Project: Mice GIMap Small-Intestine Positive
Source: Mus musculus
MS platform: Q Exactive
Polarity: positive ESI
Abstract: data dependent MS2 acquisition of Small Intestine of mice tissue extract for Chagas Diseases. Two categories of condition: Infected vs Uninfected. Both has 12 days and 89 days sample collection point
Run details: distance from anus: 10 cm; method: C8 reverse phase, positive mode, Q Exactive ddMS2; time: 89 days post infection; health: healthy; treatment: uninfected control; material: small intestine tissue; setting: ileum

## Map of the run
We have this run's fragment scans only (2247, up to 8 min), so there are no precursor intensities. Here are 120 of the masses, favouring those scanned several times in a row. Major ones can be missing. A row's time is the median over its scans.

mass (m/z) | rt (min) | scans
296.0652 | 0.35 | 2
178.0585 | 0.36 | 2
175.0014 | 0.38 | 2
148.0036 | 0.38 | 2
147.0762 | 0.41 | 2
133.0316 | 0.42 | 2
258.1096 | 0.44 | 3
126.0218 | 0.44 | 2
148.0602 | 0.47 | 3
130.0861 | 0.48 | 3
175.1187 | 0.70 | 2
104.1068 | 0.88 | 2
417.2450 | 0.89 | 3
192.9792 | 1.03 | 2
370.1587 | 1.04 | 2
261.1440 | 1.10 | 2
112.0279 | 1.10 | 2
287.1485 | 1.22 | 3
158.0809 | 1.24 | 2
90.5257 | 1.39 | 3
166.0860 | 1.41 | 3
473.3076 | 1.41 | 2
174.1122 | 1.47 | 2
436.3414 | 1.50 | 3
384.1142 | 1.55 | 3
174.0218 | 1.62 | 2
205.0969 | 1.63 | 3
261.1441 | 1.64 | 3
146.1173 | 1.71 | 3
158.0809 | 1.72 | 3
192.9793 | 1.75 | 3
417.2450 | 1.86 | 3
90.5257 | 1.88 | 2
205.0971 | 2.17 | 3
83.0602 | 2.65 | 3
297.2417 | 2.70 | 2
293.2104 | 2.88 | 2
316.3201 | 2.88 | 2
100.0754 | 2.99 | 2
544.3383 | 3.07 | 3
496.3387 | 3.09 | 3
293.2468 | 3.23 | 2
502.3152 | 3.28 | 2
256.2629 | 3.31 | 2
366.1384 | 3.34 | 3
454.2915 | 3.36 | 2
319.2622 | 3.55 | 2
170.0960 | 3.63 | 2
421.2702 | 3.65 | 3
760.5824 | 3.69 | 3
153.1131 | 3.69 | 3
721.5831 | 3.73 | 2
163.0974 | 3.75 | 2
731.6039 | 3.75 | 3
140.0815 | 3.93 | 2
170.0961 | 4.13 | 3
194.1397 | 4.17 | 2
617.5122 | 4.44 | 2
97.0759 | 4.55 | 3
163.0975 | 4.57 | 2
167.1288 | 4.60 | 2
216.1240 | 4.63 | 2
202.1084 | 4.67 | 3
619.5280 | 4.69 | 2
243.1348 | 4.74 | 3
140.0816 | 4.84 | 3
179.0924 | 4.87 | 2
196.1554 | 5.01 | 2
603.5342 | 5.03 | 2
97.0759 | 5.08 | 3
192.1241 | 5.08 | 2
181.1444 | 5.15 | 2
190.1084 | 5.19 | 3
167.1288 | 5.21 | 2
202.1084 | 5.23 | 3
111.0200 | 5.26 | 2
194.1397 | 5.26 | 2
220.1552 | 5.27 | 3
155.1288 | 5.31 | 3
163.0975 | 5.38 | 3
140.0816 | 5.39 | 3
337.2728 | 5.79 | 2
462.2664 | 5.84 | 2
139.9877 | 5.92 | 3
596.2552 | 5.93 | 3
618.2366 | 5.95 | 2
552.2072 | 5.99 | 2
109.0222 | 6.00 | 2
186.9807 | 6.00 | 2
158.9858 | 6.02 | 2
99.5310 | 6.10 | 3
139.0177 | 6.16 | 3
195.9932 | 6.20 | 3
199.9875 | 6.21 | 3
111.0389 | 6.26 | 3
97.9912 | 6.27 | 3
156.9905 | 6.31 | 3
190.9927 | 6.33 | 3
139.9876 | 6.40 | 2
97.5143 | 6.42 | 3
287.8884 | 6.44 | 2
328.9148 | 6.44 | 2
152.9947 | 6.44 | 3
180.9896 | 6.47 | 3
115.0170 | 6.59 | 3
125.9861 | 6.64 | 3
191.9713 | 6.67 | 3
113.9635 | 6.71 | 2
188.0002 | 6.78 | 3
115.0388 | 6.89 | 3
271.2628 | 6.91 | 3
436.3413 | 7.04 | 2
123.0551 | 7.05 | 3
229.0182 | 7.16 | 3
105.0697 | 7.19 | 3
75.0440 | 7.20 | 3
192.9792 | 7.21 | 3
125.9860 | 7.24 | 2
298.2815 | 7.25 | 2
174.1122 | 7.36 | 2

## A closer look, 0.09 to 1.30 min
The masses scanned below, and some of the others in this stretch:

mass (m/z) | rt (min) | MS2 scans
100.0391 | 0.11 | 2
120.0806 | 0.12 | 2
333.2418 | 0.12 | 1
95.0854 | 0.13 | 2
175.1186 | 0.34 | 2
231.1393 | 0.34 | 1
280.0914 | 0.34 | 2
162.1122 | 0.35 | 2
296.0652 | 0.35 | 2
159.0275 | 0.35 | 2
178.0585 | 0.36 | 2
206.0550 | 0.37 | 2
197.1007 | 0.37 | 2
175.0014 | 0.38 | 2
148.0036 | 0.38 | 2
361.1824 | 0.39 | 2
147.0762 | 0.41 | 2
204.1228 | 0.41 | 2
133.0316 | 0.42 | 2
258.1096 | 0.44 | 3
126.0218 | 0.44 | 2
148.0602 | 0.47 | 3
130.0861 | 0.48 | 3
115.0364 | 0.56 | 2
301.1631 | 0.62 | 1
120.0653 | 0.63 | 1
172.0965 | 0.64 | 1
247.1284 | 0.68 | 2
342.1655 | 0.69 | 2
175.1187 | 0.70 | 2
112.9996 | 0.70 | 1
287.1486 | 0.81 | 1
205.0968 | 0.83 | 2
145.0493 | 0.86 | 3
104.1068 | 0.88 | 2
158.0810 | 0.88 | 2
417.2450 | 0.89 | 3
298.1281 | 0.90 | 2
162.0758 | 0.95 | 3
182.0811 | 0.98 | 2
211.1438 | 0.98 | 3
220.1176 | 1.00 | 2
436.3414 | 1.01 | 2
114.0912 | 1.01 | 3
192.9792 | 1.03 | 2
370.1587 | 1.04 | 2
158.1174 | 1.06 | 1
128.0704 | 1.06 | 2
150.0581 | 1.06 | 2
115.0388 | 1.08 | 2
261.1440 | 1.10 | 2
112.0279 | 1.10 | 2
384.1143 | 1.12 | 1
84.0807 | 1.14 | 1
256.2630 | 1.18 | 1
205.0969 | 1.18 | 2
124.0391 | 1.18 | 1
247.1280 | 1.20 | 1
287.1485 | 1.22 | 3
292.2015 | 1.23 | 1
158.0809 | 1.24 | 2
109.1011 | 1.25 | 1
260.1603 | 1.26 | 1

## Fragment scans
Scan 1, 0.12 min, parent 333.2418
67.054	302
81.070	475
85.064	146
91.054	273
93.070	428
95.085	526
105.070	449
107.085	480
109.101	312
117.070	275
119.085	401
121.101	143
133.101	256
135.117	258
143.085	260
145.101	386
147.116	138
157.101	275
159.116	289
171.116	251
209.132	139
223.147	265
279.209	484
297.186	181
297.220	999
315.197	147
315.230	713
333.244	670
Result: C21H32O3, [M+H]+: Alfaxalone or an isomer (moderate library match). CC(=O)C1CCC2C3CCC4CC(O)CCC4(C)C3C(=O)CC12C.
Peaks: 333.244 = C21H33O3+ (precursor) | 315.230 = C21H31O2+ (H2O lost) | 297.220 = C21H29O+ (2 H2O lost) | 279.209 = C21H27+ (3 H2O lost) | 159.116 = C12H15+ | 157.101 = C12H13+ | 147.116 = C11H15+ | 145.101 = C11H13+ | 143.085 = C11H11+ | 135.117 = C10H15+ | 133.101 = C10H13+ | 121.101 = C9H13+ | 119.085 = C9H11+ | 117.070 = C9H9+ | 109.101 = C8H13+ | 107.085 = C8H11+ | 105.070 = C8H9+ | 95.085 = C7H11+ | 93.070 = C7H9+ | 91.054 = C7H7+ | 85.064 = C5H9O+ | 81.070 = C6H9+ | 67.054 = C5H7+

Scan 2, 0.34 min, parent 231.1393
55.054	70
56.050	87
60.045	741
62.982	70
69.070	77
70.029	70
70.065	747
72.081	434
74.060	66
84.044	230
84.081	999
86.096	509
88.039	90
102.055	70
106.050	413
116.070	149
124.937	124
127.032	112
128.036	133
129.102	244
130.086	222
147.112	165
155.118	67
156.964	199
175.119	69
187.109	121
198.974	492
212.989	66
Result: Fragments with one fitting formula: 155.118 C8H15N2O+, 69.070 C5H9+, 56.050 C3H6N+, 55.054 C4H7+.

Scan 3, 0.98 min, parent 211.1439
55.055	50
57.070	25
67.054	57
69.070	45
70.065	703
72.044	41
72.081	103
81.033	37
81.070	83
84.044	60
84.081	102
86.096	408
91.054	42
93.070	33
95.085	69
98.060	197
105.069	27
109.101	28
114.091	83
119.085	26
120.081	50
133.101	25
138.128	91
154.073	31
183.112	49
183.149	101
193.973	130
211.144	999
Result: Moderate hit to Cyclo(proline-leucine), CC(C)CC1NC(=O)C2CCCN2C1=O; C11H18N2O2 as [M+H]+. The formula is firmer than the structure. Class: Organic acids and derivatives > Carboxylic acids and derivatives.
Peaks: 211.144 = C11H19N2O2+ (precursor) | 183.149 = C10H19N2O+ (CO lost) | 138.128 = C9H16N+ (C2H3NO2 lost) | 114.091 = C6H12NO+ (C5H7NO lost) | 98.060 = C5H8NO+ | 86.096 = C5H12N+ | 72.044 = C3H6NO+ | 70.065 = C4H8N+

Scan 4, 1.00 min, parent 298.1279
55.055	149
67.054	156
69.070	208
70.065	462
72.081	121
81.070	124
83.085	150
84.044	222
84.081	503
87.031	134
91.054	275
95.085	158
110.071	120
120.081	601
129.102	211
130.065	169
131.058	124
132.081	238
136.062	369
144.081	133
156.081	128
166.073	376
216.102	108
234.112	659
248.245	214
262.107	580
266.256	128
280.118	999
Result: Likely formula C14H19NO6 ([M+H]+, ion C14H20NO6+).
Candidates for C14H19NO6 [M+H]+, with the chance of each: 0.06 O=C(O)C(Cc1ccccc1)NCC(=O)C(O)C(O)CO | 0.04 NC(Cc1ccccc1)C(=O)C(=O)C(O)C(O)C(O)CO | 0.03 O=C(O)C(Cc1ccccc1)NCC1(O)OCC(O)C1O | 0.87 not listed
Peaks: 280.118 = C14H18NO5+ (H2O lost) | 262.107 = C14H16NO4+ (2 H2O lost) | 234.112 = C13H16NO3+ (CH2O2 + H2O lost) | 216.102 = C13H14NO2+ | 156.081 = C11H10N+ | 144.081 = C10H10N+ | 132.081 = C9H10N+ | 130.065 = C9H8N+ | 120.081 = C8H10N+ | 95.085 = C7H11+ | 91.054 = C7H7+ | 84.081 = C5H10N+ | 84.044 = C4H6NO+ | 83.085 = C6H11+ | 81.070 = C6H9+ | 72.081 = C4H10N+ | 70.065 = C4H8N+ | 69.070 = C5H9+ | 67.054 = C5H7+ | 55.055 = C4H7+

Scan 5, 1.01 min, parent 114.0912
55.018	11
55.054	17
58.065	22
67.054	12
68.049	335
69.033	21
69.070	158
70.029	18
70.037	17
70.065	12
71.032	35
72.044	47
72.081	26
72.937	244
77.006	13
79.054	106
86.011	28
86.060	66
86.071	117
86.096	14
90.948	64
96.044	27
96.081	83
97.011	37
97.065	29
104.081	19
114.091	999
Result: The ion is C6H12NO+. May be an in-source fragment.
Peaks: 114.091 = C6H12NO+ (precursor) | 97.065 = C6H9O+ (NH3 lost) | 96.081 = C6H10N+ (H2O lost) | 86.096 = C5H12N+ (CO lost) | 86.060 = C4H8NO+ (C2H4 lost) | 79.054 = C6H7+ (H2O + NH3 lost) | 72.081 = C4H10N+ (C2H2O lost) | 72.044 = C3H6NO+ (C3H6 lost) | 70.029 = C3H4NO+ (C3H8 lost) | 69.070 = C5H9+ (CH3NO lost) | 69.033 = C4H5O+ (C2H7N lost) | 68.049 = C4H6N+ (C2H6O lost) | 58.065 = C3H8N+ (C3H4O lost) | 55.054 = C4H7+ (C2H5NO lost)

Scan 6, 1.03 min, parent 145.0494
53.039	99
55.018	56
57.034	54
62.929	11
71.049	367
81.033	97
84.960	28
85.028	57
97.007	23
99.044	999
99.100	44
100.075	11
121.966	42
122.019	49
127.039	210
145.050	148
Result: The ion is C6H9O4+.
Peaks: 145.050 = C6H9O4+ (precursor) | 127.039 = C6H7O3+ (H2O lost) | 99.044 = C5H7O2+ (CH2O2 lost) | 85.028 = C4H5O2+ (C2H4O2 lost) | 81.033 = C5H5O+ (CH2O2 + H2O lost) | 71.049 = C4H7O+ (C2H2O3 lost) | 57.034 = C3H5O+ (C3H4O3 lost) | 55.018 = C3H3O+ (C3H6O3 lost) | 53.039 = C4H5+ (C2H4O4 lost)

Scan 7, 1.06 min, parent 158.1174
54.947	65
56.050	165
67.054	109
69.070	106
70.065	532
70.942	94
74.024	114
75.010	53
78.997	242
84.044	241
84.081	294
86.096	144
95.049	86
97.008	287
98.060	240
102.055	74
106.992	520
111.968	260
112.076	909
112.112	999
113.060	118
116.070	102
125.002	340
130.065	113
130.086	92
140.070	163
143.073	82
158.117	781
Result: The ion is C8H16NO2+.
Peaks: 158.117 = C8H16NO2+ (precursor) | 130.086 = C6H12NO2+ (C2H4 lost) | 116.070 = C5H10NO2+ (C3H6 lost) | 113.060 = C6H9O2+ (C2H7N lost) | 112.112 = C7H14N+ (CH2O2 lost) | 112.076 = C6H10NO+ (C2H6O lost) | 102.055 = C4H8NO2+ (C4H8 lost) | 98.060 = C5H8NO+ (C3H8O lost) | 95.049 = C6H7O+ | 86.096 = C5H12N+ (C3H4O2 lost) | 84.081 = C5H10N+ (C3H6O2 lost) | 84.044 = C4H6NO+ (C4H10O lost) | 74.024 = C2H4NO2+ (C6H12 lost) | 70.065 = C4H8N+ (C4H8O2 lost) | 69.070 = C5H9+ (C3H7NO2 lost) | 67.054 = C5H7+ (C3H9NO2 lost) | 56.050 = C3H6N+

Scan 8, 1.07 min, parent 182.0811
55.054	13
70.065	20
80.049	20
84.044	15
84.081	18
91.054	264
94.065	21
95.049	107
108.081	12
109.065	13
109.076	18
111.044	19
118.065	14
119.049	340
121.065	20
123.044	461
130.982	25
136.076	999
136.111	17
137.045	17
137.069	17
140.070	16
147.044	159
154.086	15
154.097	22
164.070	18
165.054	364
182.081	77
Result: The ion is C9H12NO3+. Class: Carboxylic acids and derivatives.
Peaks: 182.081 = C9H12NO3+ (precursor) | 165.054 = C9H9O3+ (NH3 lost) | 147.044 = C9H7O2+ (H2O + NH3 lost) | 136.076 = C8H10NO+ (CH2O2 lost) | 123.044 = C7H7O2+ (C2H5NO lost) | 119.049 = C8H7O+ (CH5NO2 lost) | 95.049 = C6H7O+ (C3H5NO2 lost) | 91.054 = C7H7+ (C2H5NO3 lost)

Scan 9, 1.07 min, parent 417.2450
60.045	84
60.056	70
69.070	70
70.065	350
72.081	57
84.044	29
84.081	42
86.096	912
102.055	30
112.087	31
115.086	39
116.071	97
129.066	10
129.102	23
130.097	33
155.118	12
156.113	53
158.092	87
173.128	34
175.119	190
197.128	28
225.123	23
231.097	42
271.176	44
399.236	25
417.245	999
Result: Likely formula C17H32N6O6 ([M+H]+, ion C17H33N6O6+). Class: Polypeptides.
Peaks: 417.245 = C17H33N6O6+ (precursor) | 271.176 = C12H23N4O3+ | 231.097 = C9H15N2O5+ | 175.119 = C6H15N4O2+ | 158.092 = C6H12N3O2+ | 156.113 = C7H14N3O+ | 116.071 = C5H10NO2+ | 115.086 = C5H11N2O+ | 86.096 = C5H12N+ | 84.081 = C5H10N+ | 72.081 = C4H10N+ | 70.065 = C4H8N+ | 69.070 = C5H9+ | 60.045 = C2H6NO+

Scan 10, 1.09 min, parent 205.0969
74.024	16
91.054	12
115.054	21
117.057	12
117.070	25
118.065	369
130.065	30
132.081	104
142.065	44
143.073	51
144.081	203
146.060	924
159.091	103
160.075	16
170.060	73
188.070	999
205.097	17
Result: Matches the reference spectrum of Tryptophan. Formula C11H12N2O2, ion [M+H]+, structure NC(Cc1c[nH]c2ccccc12)C(=O)O. Stereochemistry is not determined. (Organoheterocyclic compounds / Indoles and derivatives).
Peaks: 205.097 = C11H13N2O2+ (precursor) | 188.070 = C11H10NO2+ (NH3 lost) | 170.060 = C11H8NO+ (H2O + NH3 lost) | 160.075 = C10H10NO+ (CH3NO lost) | 159.091 = C10H11N2+ tryptophan immonium | 146.060 = C9H8NO+ (C2H5NO lost) | 144.081 = C10H10N+ (CH3NO2 lost) | 142.065 = C10H8N+ (CH5NO2 lost) | 132.081 = C9H10N+ from *Cc1c[nH]c2ccccc12 | 130.065 = C9H8N+ indolylmethyl (quinolinium) | 118.065 = C8H8N+ from *c1c[nH]c2ccccc12 | 117.070 = C9H9+ (C2H4N2O2 lost) | 115.054 = C9H7+ (C2H6N2O2 lost) | 91.054 = C7H7+ | 74.024 = C2H4NO2+

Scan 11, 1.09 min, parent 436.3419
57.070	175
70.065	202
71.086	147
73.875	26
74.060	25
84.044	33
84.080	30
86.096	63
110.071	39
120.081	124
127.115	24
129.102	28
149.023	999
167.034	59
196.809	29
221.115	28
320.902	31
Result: The ion is C26H46NO4+. Class: Benzene and substituted derivatives.
Peaks: 167.034 = C8H7O4+ | 149.023 = C8H5O3+ | 71.086 = C5H11+ | 57.070 = C4H9+

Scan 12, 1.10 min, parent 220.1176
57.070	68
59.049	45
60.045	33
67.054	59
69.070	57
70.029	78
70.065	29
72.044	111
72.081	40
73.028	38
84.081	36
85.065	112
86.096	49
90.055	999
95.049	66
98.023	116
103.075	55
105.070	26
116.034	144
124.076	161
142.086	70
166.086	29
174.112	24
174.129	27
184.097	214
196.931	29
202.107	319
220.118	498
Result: Neutral formula C9H17NO5 ([M+H]+); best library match pantothenic acid, SMILES CC(C)(CO)C(O)C(=O)NCCC(=O)O.
Peaks: 220.118 = C9H18NO5+ (precursor) | 202.107 = C9H16NO4+ (H2O lost) | 184.097 = C9H14NO3+ (2 H2O lost) | 174.112 = C8H16NO3+ (CH2O2 lost) | 166.086 = C9H12NO2+ (3 H2O lost) | 142.086 = C7H12NO2+ (C2H6O3 lost) | 124.076 = C7H10NO+ | 116.034 = C4H6NO3+ from *C(=O)NCCC(=O)O | 103.075 = C5H11O2+ from *C(O)C(C)(C)CO | 98.023 = C4H4NO2+ | 95.049 = C6H7O+ | 90.055 = C3H8NO2+ | 86.096 = C5H12N+ | 85.065 = C5H9O+ | 73.028 = C3H5O2+ | 72.044 = C3H6NO+ | 70.029 = C3H4NO+ | 69.070 = C5H9+ | 67.054 = C5H7+ | 59.049 = C3H7O+ | 57.070 = C4H9+

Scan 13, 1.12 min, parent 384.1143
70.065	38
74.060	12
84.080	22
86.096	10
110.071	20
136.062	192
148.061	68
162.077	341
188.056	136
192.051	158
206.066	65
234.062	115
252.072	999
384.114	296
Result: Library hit: S-N6-succinyladenosine; C14H17N5O8; [M+H]+; O=C(O)CC(Nc1ncnc2c1ncn2C1OC(CO)C(O)C1O)C(=O)O.
Peaks: 384.114 = C14H18N5O8+ (precursor) | 252.072 = C9H10N5O4+ from *n1cnc2c(NC(CC(=O)O)C(=O)O)ncnc21 | 234.062 = C9H8N5O3+ | 192.051 = C7H6N5O2+ | 188.056 = C8H6N5O+ | 162.077 = C7H8N5+ | 148.061 = C6H6N5+ | 136.062 = C5H6N5+ protonated adenine

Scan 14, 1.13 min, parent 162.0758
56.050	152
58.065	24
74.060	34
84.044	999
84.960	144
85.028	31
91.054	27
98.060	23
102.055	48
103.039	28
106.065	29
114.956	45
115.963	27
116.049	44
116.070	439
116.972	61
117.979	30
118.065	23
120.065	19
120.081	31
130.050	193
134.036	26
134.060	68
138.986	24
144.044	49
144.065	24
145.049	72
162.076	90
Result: C6H11NO4, [M+H]+: Glutamic acid gamma methyl ester or an isomer (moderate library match). O=C(CCC(N)C(=O)O)OC.
Peaks: 162.076 = C6H12NO4+ (precursor) | 145.049 = C6H9O4+ (NH3 lost) | 144.065 = C6H10NO3+ (H2O lost) | 130.050 = C5H8NO3+ (CH4O lost) | 116.070 = C5H10NO2+ (CH2O2 lost) | 103.039 = C4H7O3+ (C2H5NO lost) | 102.055 = C4H8NO2+ (C2H4O2 lost) | 98.060 = C5H8NO+ (CH2O2 + H2O lost) | 85.028 = C4H5O2+ (C2H7NO2 lost) | 84.044 = C4H6NO+ (C2H6O3 lost) | 56.050 = C3H6N+

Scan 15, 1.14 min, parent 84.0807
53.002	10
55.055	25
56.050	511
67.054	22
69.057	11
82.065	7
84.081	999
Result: The ion is C5H10N+.
Peaks: 84.081 = C5H10N+ (precursor) | 67.054 = C5H7+ (NH3 lost) | 56.050 = C3H6N+ (C2H4 lost) | 55.055 = C4H7+ (CH3N lost)

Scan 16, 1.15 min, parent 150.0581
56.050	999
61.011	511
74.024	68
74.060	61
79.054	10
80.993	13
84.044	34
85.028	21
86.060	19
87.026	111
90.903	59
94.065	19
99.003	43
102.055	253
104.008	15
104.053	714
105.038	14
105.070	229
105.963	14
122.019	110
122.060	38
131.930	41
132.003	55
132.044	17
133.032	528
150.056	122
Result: [M+H]+, C5H11NO2S, CSCCC(N)C(=O)O, Methionine [level 2]. Compound class: Carboxylic acids and derivatives.
Peaks: 133.032 = C5H9O2S+ (NH3 lost) | 105.038 = C4H9OS+ (CH3NO lost) | 104.053 = C4H10NS+ (CH2O2 lost) | 102.055 = C4H8NO2+ (CH4S lost) | 87.026 = C4H7S+ (CH5NO2 lost) | 85.028 = C4H5O2+ | 84.044 = C4H6NO+ | 74.060 = C3H8NO+ (C2H4OS lost) | 74.024 = C2H4NO2+ (C3H8S lost) | 61.011 = C2H5S+ (C3H7NO2 lost) | 56.050 = C3H6N+ (C2H6O2S lost)

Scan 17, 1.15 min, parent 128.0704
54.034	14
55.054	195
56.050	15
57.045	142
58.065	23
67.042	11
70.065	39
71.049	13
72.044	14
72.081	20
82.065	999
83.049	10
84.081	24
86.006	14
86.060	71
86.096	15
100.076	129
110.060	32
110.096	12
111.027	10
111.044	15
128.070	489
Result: The ion is C6H10NO2+.
Peaks: 128.070 = C6H10NO2+ (precursor) | 100.076 = C5H10NO+ (CO lost) | 86.060 = C4H8NO+ (C2H2O lost) | 82.065 = C5H8N+ (CH2O2 lost) | 55.054 = C4H7+ (C2H3NO2 lost)

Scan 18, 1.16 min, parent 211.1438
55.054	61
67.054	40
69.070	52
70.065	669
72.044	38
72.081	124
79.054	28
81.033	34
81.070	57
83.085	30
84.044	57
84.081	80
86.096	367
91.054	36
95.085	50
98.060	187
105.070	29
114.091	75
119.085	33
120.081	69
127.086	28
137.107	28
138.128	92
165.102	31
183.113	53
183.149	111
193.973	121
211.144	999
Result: Formula C11H18N2O2, ion [M+H]+. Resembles Cyclo(proline-leucine) (CC(C)CC1NC(=O)C2CCCN2C1=O) but not peak for peak; possibly an isomer.
Peaks: 211.144 = C11H19N2O2+ (precursor) | 183.149 = C10H19N2O+ (CO lost) | 138.128 = C9H16N+ (C2H3NO2 lost) | 127.086 = C6H11N2O+ (C5H8O lost) | 114.091 = C6H12NO+ (C5H7NO lost) | 98.060 = C5H8NO+ | 86.096 = C5H12N+ | 72.044 = C3H6NO+ | 70.065 = C4H8N+

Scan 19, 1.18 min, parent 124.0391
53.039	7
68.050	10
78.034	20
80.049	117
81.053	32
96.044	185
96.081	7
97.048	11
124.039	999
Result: Putatively nicotinic acid (C6H5NO2, [M+H]+): O=C(O)c1cccnc1 Ambiguous: Isonicotinic acid (O=C(O)c1ccncc1) fits too.
Peaks: 124.039 = C6H6NO2+ (precursor) | 96.044 = C5H6NO+ (CO lost) | 80.049 = C5H6N+ (CO2 lost) | 78.034 = C5H4N+ (CH2O2 lost) | 68.050 = C4H6N+ (C2O2 lost) | 53.039 = C4H5+ (C2HNO2 lost)

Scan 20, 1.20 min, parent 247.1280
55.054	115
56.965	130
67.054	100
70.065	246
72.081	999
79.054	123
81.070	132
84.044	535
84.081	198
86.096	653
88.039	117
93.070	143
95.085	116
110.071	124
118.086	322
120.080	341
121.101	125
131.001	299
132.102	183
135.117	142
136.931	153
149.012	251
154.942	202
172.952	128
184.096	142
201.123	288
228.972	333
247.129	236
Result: Likely formula C10H18N2O5 ([M+H]+, ion C10H19N2O5+). Class: Carboxylic acids and derivatives.
Candidates for C10H18N2O5 [M+H]+, with the chance of each: 0.12 gamma-glutamylvaline, CC(C)C(NC(=O)CCC(N)C(=O)O)C(=O)O | 0.04 2-amino-5-[[(1S)-1-carboxybutyl]amino]-5-oxopentanoic acid, CCCC(NC(=O)CCC(N)C(=O)O)C(=O)O | 0.84 not listed
Peaks: 247.129 = C10H19N2O5+ (precursor) | 201.123 = C9H17N2O3+ (CH2O2 lost) | 184.096 = C9H14NO3+ (CH5NO2 lost) | 132.102 = C6H14NO2+ | 121.101 = C9H13+ | 120.080 = C8H10N+ | 118.086 = C5H12NO2+ | 95.085 = C7H11+ | 93.070 = C7H9+ | 88.039 = C3H6NO2+ | 86.096 = C5H12N+ | 84.081 = C5H10N+ | 84.044 = C4H6NO+ | 81.070 = C6H9+ | 79.054 = C6H7+ | 72.081 = C4H10N+ | 70.065 = C4H8N+ | 67.054 = C5H7+ | 55.054 = C4H7+

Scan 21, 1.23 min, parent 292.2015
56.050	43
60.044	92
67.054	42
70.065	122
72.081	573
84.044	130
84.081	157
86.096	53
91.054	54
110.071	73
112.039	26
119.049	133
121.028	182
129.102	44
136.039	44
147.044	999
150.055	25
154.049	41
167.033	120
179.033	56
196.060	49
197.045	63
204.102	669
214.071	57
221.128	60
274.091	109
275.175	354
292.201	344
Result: Likely formula C16H25N3O2 ([M+H]+, ion C16H26N3O2+).
Candidates for C16H25N3O2 [M+H]+, with the chance of each: 0.19 NCCCCNCCCNC(=O)C=Cc1ccc(O)cc1 (in silico) | 0.13 p-Coumaroyl spermidine, NCCCNCCCCNC(=O)C=Cc1ccc(O)cc1 | 0.68 not listed
Peaks: 292.201 = C16H26N3O2+ (precursor) | 275.175 = C16H23N2O2+ (NH3 lost) | 221.128 = C12H17N2O2+ (C4H9N lost) | 204.102 = C12H14NO2+ (C4H12N2 lost) | 147.044 = C9H7O2+ | 136.039 = C7H6NO2+ | 129.102 = C6H13N2O+ | 121.028 = C7H5O2+ | 119.049 = C8H7O+ | 110.071 = C5H8N3+ | 91.054 = C7H7+ | 86.096 = C5H12N+ | 84.081 = C5H10N+ | 84.044 = C4H6NO+ | 72.081 = C4H10N+ | 70.065 = C4H8N+ | 67.054 = C5H7+ | 60.044 = C2H6NO+ | 56.050 = C3H6N+

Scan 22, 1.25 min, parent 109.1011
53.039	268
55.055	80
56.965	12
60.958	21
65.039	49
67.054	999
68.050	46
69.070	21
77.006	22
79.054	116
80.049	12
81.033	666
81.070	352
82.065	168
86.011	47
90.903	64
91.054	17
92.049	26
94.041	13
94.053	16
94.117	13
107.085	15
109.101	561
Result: The ion is C8H13+. May be an in-source fragment.
Peaks: 109.101 = C8H13+ (precursor) | 81.070 = C6H9+ (C2H4 lost) | 79.054 = C6H7+ (C2H6 lost) | 67.054 = C5H7+ (C3H6 lost) | 65.039 = C5H5+ (C3H8 lost) | 55.055 = C4H7+ (C4H6 lost) | 53.039 = C4H5+ (C4H8 lost)

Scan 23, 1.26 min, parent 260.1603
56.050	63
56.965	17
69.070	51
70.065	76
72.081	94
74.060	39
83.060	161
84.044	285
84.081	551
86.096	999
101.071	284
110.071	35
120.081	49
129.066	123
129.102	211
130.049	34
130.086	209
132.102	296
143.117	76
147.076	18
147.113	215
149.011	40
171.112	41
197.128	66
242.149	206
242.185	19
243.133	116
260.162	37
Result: Likely formula C11H21N3O4 ([M+H]+, ion C11H22N3O4+). Class: Carboxylic acids and derivatives.
Candidates for C11H21N3O4 [M+H]+, with the chance of each: 0.13 Gln-Ile, CCC(C)C(NC(=O)C(N)CCC(N)=O)C(=O)O | 0.04 Gln-Leu, CC(C)CC(NC(=O)C(N)CCC(N)=O)C(=O)O | 0.83 not listed
Peaks: 260.162 = C11H22N3O4+ (precursor) | 243.133 = C11H19N2O4+ (NH3 lost) | 242.149 = C11H20N3O3+ (H2O lost) | 197.128 = C10H17N2O2+ (CH5NO2 lost) | 171.112 = C8H15N2O2+ (C3H7NO2 lost) | 147.113 = C6H15N2O2+ | 143.117 = C7H15N2O+ | 132.102 = C6H14NO2+ | 130.086 = C6H12NO2+ | 129.102 = C6H13N2O+ | 129.066 = C5H9N2O2+ | 120.081 = C8H10N+ | 101.071 = C4H9N2O+ | 86.096 = C5H12N+ | 84.081 = C5H10N+ | 84.044 = C4H6NO+ | 83.060 = C4H7N2+ | 72.081 = C4H10N+ | 70.065 = C4H8N+ | 69.070 = C5H9+ | 56.050 = C3H6N+

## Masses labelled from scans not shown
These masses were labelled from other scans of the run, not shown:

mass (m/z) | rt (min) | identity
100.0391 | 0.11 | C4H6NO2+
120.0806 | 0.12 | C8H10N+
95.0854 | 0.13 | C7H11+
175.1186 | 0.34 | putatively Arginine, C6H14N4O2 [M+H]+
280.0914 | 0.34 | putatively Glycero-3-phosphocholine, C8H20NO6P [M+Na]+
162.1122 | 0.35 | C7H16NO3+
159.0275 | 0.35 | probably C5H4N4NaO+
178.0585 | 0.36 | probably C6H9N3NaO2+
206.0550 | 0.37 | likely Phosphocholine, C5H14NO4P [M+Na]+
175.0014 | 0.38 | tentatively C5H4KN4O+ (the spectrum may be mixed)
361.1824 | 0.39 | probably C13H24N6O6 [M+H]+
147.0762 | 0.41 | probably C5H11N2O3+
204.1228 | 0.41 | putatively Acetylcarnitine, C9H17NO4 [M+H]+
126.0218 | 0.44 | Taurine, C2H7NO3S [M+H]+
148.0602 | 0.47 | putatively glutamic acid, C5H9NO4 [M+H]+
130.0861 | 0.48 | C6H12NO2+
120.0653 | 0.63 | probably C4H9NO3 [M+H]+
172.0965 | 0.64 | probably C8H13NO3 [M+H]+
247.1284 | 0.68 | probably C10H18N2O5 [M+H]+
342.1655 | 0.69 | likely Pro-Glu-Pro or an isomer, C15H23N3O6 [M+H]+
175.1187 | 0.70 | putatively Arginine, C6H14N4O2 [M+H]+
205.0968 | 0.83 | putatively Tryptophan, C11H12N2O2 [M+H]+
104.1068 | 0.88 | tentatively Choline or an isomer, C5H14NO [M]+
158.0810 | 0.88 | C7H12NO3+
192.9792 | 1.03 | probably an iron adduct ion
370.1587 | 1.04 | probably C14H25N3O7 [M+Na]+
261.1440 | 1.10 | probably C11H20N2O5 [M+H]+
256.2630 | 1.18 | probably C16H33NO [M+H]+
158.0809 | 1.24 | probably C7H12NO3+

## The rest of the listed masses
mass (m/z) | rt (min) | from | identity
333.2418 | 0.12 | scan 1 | tentatively Alfaxalone or an isomer, C21H32O3 [M+H]+
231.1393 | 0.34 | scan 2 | not assigned
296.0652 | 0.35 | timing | probably [M+K]+ of the molecule that gives 280.0914 (putatively Glycero-3-phosphocholine)
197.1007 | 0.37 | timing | probably [M+Na]+ of the molecule that gives 175.1186 (putatively Arginine)
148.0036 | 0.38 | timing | probably [M+Na]+ of the molecule that gives 126.0218 (Taurine)
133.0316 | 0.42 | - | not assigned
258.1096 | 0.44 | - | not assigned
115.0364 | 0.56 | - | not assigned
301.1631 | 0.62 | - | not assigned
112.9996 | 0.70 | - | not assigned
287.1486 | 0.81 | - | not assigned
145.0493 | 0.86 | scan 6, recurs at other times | C6H9O4+ (perhaps background, or a peak's tail)
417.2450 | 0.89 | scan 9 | probably C17H32N6O6 [M+H]+
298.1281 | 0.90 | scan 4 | probably C14H19NO6 [M+H]+
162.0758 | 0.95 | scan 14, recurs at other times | tentatively Glutamic acid gamma methyl ester or an isomer, C6H11NO4 [M+H]+ (perhaps background, or a peak's tail)
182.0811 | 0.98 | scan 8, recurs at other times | C9H12NO3+ (perhaps background, or a peak's tail)
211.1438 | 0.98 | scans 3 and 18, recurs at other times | tentatively Cyclo(proline-leucine) or an isomer, C11H18N2O2 [M+H]+ (perhaps background, or a peak's tail)
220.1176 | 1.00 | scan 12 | putatively pantothenic acid, C9H17NO5 [M+H]+
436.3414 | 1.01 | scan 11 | C26H46NO4+
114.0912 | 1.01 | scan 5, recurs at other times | C6H12NO+ (perhaps background, or a peak's tail)
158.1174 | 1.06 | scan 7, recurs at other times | C8H16NO2+ (perhaps background, or a peak's tail)
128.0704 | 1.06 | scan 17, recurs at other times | C6H10NO2+ (perhaps background, or a peak's tail)
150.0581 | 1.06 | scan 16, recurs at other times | putatively Methionine, C5H11NO2S [M+H]+ (perhaps background, or a peak's tail)
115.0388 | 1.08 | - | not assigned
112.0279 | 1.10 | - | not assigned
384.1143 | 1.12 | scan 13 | putatively S-N6-succinyladenosine, C14H17N5O8 [M+H]+
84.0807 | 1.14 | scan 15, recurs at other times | C5H10N+ (perhaps background, or a peak's tail)
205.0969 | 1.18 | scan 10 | putatively Tryptophan, C11H12N2O2 [M+H]+
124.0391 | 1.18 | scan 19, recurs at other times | putatively nicotinic acid or an isomer, C6H5NO2 [M+H]+ (perhaps background, or a peak's tail)
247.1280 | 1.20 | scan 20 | probably C10H18N2O5 [M+H]+
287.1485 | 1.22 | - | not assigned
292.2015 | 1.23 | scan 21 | probably C16H25N3O2 [M+H]+
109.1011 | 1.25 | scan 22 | C8H13+
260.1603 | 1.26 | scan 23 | probably C11H21N3O4 [M+H]+

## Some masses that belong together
- At 0.34 min, 2 masses probably come from one molecule, putatively Arginine (C6H14N4O2): 175.1186 [M+H]+ and 197.1007 [M+Na]+.
- At 0.34 min, 2 masses probably come from one molecule, putatively Glycero-3-phosphocholine (C8H20NO6P): 280.0914 [M+Na]+ and 296.0652 [M+K]+.
- At 0.44 min, 2 masses probably come from one molecule, Taurine (C2H7NO3S): 126.0218 [M+H]+ and 148.0036 [M+Na]+.